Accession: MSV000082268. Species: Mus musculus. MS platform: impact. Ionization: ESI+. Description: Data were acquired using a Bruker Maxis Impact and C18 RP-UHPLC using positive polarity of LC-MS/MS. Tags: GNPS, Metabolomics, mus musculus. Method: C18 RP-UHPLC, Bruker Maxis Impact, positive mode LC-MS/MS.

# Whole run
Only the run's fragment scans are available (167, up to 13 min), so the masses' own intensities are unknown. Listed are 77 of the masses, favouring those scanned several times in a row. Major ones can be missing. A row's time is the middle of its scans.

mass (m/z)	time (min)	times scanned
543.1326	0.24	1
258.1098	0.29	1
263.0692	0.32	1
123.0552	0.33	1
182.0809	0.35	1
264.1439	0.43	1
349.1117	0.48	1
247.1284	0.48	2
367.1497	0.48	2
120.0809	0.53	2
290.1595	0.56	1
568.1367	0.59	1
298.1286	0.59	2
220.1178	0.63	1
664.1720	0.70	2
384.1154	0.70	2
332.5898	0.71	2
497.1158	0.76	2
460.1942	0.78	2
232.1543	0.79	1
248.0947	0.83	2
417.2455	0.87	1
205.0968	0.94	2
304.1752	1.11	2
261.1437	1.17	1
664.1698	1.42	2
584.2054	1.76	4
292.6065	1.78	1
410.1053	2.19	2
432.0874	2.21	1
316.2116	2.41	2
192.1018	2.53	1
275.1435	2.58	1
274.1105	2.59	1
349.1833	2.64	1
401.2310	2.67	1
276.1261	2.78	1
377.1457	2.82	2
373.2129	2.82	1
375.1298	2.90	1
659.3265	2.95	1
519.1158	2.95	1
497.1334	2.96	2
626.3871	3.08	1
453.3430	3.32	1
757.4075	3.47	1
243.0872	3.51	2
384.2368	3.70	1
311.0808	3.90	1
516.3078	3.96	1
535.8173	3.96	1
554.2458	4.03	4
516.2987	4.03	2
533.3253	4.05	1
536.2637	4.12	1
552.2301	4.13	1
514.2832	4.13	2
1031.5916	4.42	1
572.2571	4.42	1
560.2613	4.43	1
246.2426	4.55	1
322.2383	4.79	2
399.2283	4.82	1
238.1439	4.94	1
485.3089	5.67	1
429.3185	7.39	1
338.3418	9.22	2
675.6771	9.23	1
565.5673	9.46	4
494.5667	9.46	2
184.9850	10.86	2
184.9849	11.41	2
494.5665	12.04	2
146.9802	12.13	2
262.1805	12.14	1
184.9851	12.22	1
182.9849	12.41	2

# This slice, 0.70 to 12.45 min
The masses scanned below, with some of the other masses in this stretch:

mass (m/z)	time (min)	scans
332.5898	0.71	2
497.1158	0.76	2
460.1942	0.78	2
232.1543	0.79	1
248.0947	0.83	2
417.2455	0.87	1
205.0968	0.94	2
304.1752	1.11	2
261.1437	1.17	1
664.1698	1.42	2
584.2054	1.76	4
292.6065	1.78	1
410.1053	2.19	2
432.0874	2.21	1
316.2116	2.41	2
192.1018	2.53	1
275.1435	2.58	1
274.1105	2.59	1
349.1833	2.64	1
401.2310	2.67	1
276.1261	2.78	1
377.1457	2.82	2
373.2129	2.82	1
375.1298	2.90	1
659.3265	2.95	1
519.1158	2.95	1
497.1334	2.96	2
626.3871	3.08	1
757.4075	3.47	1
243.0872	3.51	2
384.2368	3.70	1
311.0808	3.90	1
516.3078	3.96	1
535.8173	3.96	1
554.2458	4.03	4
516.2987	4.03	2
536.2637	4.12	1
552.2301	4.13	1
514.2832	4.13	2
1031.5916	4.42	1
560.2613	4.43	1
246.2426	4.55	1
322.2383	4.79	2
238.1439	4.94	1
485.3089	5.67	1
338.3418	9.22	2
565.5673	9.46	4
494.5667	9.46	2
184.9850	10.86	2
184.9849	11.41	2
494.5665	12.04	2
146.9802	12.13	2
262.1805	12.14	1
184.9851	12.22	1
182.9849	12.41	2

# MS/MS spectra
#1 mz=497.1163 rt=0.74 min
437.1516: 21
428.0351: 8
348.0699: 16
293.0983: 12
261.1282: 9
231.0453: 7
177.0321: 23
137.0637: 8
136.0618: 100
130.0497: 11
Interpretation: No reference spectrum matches. Formula: undetermined. Low-mass fragments fit 136.0618 C5H6N5+, 130.0497 C5H8NO3+. Often a marker: 136.0618 (protonated adenine); isomers are possible.

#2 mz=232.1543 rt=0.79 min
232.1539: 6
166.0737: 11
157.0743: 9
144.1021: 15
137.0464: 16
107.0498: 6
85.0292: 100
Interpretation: Ion formula C11H22NO4+; adduct and structure open. This scan alone may not settle the call.
Peak assignments: 232.1539 = C11H22NO4+ (precursor); 144.1021 = C7H14NO2+; 107.0498 = C7H7O+; 85.0292 = C4H5O2+

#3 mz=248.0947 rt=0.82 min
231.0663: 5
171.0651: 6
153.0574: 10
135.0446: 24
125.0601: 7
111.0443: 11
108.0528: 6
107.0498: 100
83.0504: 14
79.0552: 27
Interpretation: Best ion formula, uncertain: C10H18NO4S+.
Peak assignments: 171.0651 = C8H11O4+; 153.0574 = C5H13O3S+; 135.0446 = C8H7O2+; 125.0601 = C7H9O2+; 111.0443 = C6H7O2+; 107.0498 = C7H7O+; 79.0552 = C6H7+

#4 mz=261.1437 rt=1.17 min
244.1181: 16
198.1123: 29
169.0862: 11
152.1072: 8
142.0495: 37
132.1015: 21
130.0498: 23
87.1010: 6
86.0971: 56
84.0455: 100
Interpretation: Ion formula C11H21N2O5+; adduct and structure open. Class: Carboxylic acids and derivatives.
Peak assignments: 244.1181 = C11H18NO5+; 198.1123 = C10H16NO3+; 169.0862 = C9H13O3+; 152.1072 = C9H14NO+; 142.0495 = C6H8NO3+; 132.1015 = C6H14NO2+; 130.0498 = C5H8NO3+; 86.0971 = C5H12N+

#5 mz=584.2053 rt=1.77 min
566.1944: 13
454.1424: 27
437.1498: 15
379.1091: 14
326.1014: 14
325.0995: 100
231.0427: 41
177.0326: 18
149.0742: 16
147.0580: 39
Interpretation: Best ion formula, uncertain: C21H38N5O10S2+.
Peak assignments: 566.1944 = C21H36N5O9S2+; 454.1424 = C15H28N5O7S2+; 231.0427 = C8H11N2O4S+; 149.0742 = C5H13N2OS+; 147.0580 = C5H11N2OS+

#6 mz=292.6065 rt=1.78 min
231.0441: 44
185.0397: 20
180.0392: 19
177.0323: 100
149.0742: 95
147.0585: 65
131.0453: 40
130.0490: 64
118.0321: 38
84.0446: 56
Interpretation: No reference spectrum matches. Formula: undetermined. Low-mass fragments fit 84.0446 C4H6NO+. Often a marker: 84.0446 (glutamate or glutamine fragment); isomers are possible.

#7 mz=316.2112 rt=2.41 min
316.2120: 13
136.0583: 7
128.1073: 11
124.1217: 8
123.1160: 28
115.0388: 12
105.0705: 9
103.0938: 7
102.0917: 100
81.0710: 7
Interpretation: C16H30NO5+; most likely C16H29NO5 as [M+H]+. No structure assigned. Class: Fatty Acyls.
Peak assignments: 316.2120 = C16H30NO5+ (precursor); 128.1073 = C7H14NO+; 123.1160 = C9H15+; 115.0388 = C5H7O3+; 105.0705 = C8H9+; 102.0917 = C5H12NO+
Chance of each structure for C16H29NO5 [M+H]+: COC(=O)CCC(=O)OCCN1C(C)(C)CC(O)CC1(C)C, p=11%; CC1(C)CC(OC(=O)CCCC(=O)O)CC(C)(C)N1CCO (in silico), p=3%; COC(=O)CCC(=O)OC1CC(C)(C)N(CCO)C(C)(C)C1 (in silico), p=3%; not listed, p=83%

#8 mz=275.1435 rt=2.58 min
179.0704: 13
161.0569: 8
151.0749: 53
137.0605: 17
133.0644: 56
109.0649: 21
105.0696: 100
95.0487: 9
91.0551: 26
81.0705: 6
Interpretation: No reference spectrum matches. Formula: undetermined. Low-mass fragments fit 109.0649 C7H9O+, 105.0696 C8H9+, 81.0705 C6H9+.

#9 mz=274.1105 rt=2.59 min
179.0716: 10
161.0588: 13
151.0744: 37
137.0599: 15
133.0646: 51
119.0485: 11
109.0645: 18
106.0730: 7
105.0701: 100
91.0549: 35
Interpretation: Best ion formula, uncertain: C12H20NO4S+. This scan alone may not settle the call.
Peak assignments: 161.0588 = C10H9O2+; 151.0744 = C9H11O2+; 137.0599 = C8H9O2+; 133.0646 = C9H9O+; 119.0485 = C8H7O+; 109.0645 = C7H9O+; 105.0701 = C8H9+; 91.0549 = C7H7+

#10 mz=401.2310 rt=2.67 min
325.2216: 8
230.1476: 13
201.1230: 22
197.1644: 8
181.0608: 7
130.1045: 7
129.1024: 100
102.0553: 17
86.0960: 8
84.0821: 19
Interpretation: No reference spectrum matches. Formula: undetermined. Low-mass fragments fit 129.1024 C6H13N2O+, 102.0553 C4H8NO2+, 86.0960 C5H12N+.

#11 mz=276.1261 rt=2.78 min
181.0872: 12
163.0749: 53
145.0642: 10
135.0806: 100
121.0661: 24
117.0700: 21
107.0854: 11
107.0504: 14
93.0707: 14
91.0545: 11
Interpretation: Best ion formula, uncertain: C12H22NO4S+.
Peak assignments: 163.0749 = C10H11O2+; 145.0642 = C10H9O+; 135.0806 = C9H11O+; 117.0700 = C9H9+; 107.0854 = C8H11+; 93.0707 = C7H9+; 91.0545 = C7H7+

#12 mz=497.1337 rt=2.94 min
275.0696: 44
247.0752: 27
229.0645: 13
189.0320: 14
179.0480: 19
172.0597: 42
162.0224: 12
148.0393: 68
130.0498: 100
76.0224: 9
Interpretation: C20H25N4O9S+; most likely C20H24N4O9S as [M+H]+. No structure assigned. Class: Carboxylic acids and derivatives.
Peak assignments: 172.0597 = C7H10NO4+; 162.0224 = C5H8NO3S+; 148.0393 = C8H6NO2+; 130.0498 = C5H8NO3+; 76.0224 = C2H6NS+
Chance of each structure for C20H24N4O9S [M+H]+: CC(=O)NC(CCC(=O)NC(CSC(=O)c1ccccc1NC=O)C(=O)NCC(=O)O)C(=O)O (in silico), p=10%; not listed, p=90%

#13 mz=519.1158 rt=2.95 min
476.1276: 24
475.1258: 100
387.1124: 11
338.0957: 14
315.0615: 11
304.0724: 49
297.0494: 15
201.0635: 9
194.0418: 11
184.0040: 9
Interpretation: Appears at about the same time as scan 12, and the two masses fit one molecule, C20H24N4O9S, as [M+H]+ there and [M+Na]+ here. So this ion is probably C20H24N4NaO9S+.
Peak assignments: 475.1258 = C19H24N4NaO7S+; 201.0635 = C9H10N2NaO2+; 194.0418 = C7H9NNaO4+; 184.0040 = C5H7NNaO3S+

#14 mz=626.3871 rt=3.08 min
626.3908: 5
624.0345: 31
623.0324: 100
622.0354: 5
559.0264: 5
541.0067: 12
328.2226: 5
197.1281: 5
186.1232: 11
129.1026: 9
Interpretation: Best ion formula, uncertain: C29H52N7O8+. This scan alone may not settle the call. Much of the strong signal is not assigned to this ion.

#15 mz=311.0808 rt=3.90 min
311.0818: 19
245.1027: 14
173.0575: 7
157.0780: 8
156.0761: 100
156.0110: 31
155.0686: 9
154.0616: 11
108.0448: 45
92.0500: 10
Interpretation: Likely Sulfadimethoxine, COc1cc(NS(=O)(=O)c2ccc(N)cc2)nc(OC)n1 (C12H14N4O4S, [M+H]+). Class: Benzene and substituted derivatives.
Peak assignments: 311.0818 = C12H15N4O4S+ (precursor); 245.1027 = C12H13N4O2+; 156.0761 = C6H10N3O2+; 156.0110 = C6H6NO2S+; 154.0616 = C6H8N3O2+; 108.0448 = C6H6NO+; 92.0500 = C6H6N+
Chance of each structure for C12H14N4O4S [M+H]+: Sulfadimethoxine, COc1cc(NS(=O)(=O)c2ccc(N)cc2)nc(OC)n1, p=78%; sulphamoprine, COc1cc(OC)nc(NS(=O)(=O)c2ccc(N)cc2)n1, p=9%; Sulfadoxine, COc1ncnc(NS(=O)(=O)c2ccc(N)cc2)c1OC, p=5%; not listed, p=8%

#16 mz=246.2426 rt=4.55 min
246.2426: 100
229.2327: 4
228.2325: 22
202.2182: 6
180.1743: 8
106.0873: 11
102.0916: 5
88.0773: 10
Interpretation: Ion formula C14H32NO2+; adduct and structure open. This scan alone may not settle the call.
Peak assignments: 246.2426 = C14H32NO2+ (precursor); 228.2325 = C14H30NO+; 180.1743 = C12H22N+; 102.0916 = C5H12NO+

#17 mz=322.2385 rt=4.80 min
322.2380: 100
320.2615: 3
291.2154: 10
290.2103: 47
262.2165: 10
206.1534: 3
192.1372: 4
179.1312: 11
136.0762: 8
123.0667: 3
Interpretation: Tentatively methyl 12-(5-hydroxy-6-methyl-2-pyridinyl)dodecanoate, COC(=O)CCCCCCCCCCCc1ccc(O)c(C)n1 or a related isomer (C19H31NO3, [M+H]+).
Peak assignments: 322.2380 = C19H32NO3+ (precursor); 290.2103 = C18H28NO2+; 262.2165 = C17H28NO+; 206.1534 = C13H20NO+; 179.1312 = C11H17NO+•; 136.0762 = C8H10NO+
Chance of each structure for C19H31NO3 [M+H]+: methyl 12-(5-hydroxy-6-methyl-2-pyridinyl)dodecanoate, COC(=O)CCCCCCCCCCCc1ccc(O)c(C)n1, p=27%; not listed, p=73%

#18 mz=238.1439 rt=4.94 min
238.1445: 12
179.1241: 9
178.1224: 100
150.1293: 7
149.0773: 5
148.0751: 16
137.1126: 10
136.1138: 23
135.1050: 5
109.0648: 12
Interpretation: C13H20NO3+; most likely C13H19NO3 as [M+H]+. No structure assigned.
Peak assignments: 238.1445 = C13H20NO3+ (precursor); 178.1224 = C11H16NO+; 148.0751 = C9H10NO+; 109.0648 = C7H9O+

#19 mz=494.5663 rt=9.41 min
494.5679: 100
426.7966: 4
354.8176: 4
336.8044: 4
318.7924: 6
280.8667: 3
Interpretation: Best ion formula, uncertain: C34H72N+. This scan alone may not settle the call.

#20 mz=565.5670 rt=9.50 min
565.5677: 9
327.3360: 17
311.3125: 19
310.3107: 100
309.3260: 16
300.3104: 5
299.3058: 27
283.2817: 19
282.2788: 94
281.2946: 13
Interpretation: [M+H]+ of C36H72N2O2; probably N-[2-(hexadecanoylamino)ethyl]octadecanamide, CCCCCCCCCCCCCCCCCC(=O)NCCNC(=O)CCCCCCCCCCCCCCC or a near isomer. Class: Fatty Acyls.
Peak assignments: 565.5677 = C36H73N2O2+ (precursor); 327.3360 = C20H43N2O+; 310.3107 = C20H40NO+; 309.3260 = C20H41N2+; 299.3058 = C18H39N2O+; 282.2788 = C18H36NO+; 281.2946 = C18H37N2+

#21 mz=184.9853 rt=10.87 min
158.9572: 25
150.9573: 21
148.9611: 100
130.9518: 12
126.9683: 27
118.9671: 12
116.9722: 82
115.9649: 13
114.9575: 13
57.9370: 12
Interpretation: Likely inorganic or metal-containing ion.

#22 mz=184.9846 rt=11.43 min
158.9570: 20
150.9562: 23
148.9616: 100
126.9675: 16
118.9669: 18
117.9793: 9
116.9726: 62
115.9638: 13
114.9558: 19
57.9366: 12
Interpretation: Likely inorganic or metal-containing ion.

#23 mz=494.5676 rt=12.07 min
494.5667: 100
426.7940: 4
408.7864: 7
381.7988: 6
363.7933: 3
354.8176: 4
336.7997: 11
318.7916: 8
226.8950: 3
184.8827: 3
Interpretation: Likely inorganic or metal-containing ion.

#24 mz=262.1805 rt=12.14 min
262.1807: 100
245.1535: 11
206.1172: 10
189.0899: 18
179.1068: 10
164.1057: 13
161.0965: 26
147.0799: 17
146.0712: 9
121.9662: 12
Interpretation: Ion formula C16H24NO2+; adduct and structure open. This scan alone may not settle the call.

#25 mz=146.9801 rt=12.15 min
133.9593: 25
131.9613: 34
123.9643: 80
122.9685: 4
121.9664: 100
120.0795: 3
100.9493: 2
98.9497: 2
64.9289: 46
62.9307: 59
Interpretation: Likely inorganic or metal-containing ion.

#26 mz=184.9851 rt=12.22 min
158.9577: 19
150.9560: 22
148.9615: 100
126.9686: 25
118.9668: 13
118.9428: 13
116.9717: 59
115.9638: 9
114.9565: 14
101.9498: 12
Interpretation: Likely inorganic or metal-containing ion.

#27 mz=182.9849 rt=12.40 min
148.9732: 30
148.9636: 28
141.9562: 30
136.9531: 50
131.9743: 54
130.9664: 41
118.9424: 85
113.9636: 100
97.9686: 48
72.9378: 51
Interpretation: Likely inorganic or metal-containing ion.

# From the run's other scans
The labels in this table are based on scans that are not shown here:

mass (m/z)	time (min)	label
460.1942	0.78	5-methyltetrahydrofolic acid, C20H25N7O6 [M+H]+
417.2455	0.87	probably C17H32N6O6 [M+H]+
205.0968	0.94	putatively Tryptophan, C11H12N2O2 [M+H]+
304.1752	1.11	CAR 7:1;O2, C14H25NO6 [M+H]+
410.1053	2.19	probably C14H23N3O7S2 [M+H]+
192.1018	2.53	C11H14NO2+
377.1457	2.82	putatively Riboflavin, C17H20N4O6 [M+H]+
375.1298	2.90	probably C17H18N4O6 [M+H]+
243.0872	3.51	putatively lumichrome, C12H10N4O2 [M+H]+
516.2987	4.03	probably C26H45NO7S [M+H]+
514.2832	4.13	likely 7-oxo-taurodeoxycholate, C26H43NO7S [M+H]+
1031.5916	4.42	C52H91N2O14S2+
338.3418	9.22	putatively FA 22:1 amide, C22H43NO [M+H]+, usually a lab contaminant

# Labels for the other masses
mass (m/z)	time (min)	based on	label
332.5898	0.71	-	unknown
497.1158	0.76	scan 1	unknown
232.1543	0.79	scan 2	probably C11H22NO4+
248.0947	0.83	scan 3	tentatively C10H18NO4S+
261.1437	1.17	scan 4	C11H21N2O5+
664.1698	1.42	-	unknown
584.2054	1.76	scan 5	tentatively C21H38N5O10S2+
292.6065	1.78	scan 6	unknown
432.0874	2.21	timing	probably [M+Na]+ of the molecule that gives 410.1053 (C14H23N3O7S2)
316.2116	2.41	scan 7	probably C16H29NO5 [M+H]+
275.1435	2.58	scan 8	unknown
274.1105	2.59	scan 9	tentatively C12H20NO4S+
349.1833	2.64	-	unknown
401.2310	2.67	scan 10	unknown
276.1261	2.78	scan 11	tentatively C12H22NO4S+
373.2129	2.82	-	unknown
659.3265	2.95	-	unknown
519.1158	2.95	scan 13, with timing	probably [M+Na]+ of the molecule that gives 497.1334 (C20H24N4O9S)
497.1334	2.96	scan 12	probably C20H24N4O9S [M+H]+
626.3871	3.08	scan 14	tentatively C29H52N7O8+ (the spectrum may be mixed)
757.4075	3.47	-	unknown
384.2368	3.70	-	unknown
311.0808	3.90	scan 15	likely Sulfadimethoxine, C12H14N4O4S [M+H]+, often an added standard
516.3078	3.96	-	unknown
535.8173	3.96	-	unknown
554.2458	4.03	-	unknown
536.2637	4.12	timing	probably [M+Na]+ of the molecule that gives 514.2832 (likely 7-oxo-taurodeoxycholate)
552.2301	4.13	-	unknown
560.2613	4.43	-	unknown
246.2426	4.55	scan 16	probably C14H32NO2+
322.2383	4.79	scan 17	tentatively methyl 12-(5-hydroxy-6-methyl-2-pyridinyl)dodecanoate or an isomer, C19H31NO3 [M+H]+
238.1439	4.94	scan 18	probably C13H19NO3 [M+H]+
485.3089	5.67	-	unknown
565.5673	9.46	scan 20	likely N-[2-(hexadecanoylamino)ethyl]octadecanamide or an isomer, C36H72N2O2 [M+H]+, usually a lab contaminant
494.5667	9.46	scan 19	tentatively C34H72N+
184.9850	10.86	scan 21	probably an inorganic or metal-containing ion
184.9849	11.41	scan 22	probably an inorganic or metal-containing ion
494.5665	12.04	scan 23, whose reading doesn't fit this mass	unknown
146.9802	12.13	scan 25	probably an inorganic or metal-containing ion
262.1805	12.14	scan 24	probably C16H24NO2+
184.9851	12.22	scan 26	probably an inorganic or metal-containing ion
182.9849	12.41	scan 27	probably an inorganic or metal-containing ion

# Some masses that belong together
- At 2.19 min, 2 masses probably come from one molecule, C14H23N3O7S2: 410.1053 [M+H]+ and 432.0874 [M+Na]+.
- At 2.96 min, 2 masses probably come from one molecule, C20H24N4O9S: 497.1334 [M+H]+ and 519.1158 [M+Na]+.
- At 4.13 min, 2 masses probably come from one molecule, likely 7-oxo-taurodeoxycholate (C26H43NO7S): 514.2832 [M+H]+ and 536.2637 [M+Na]+.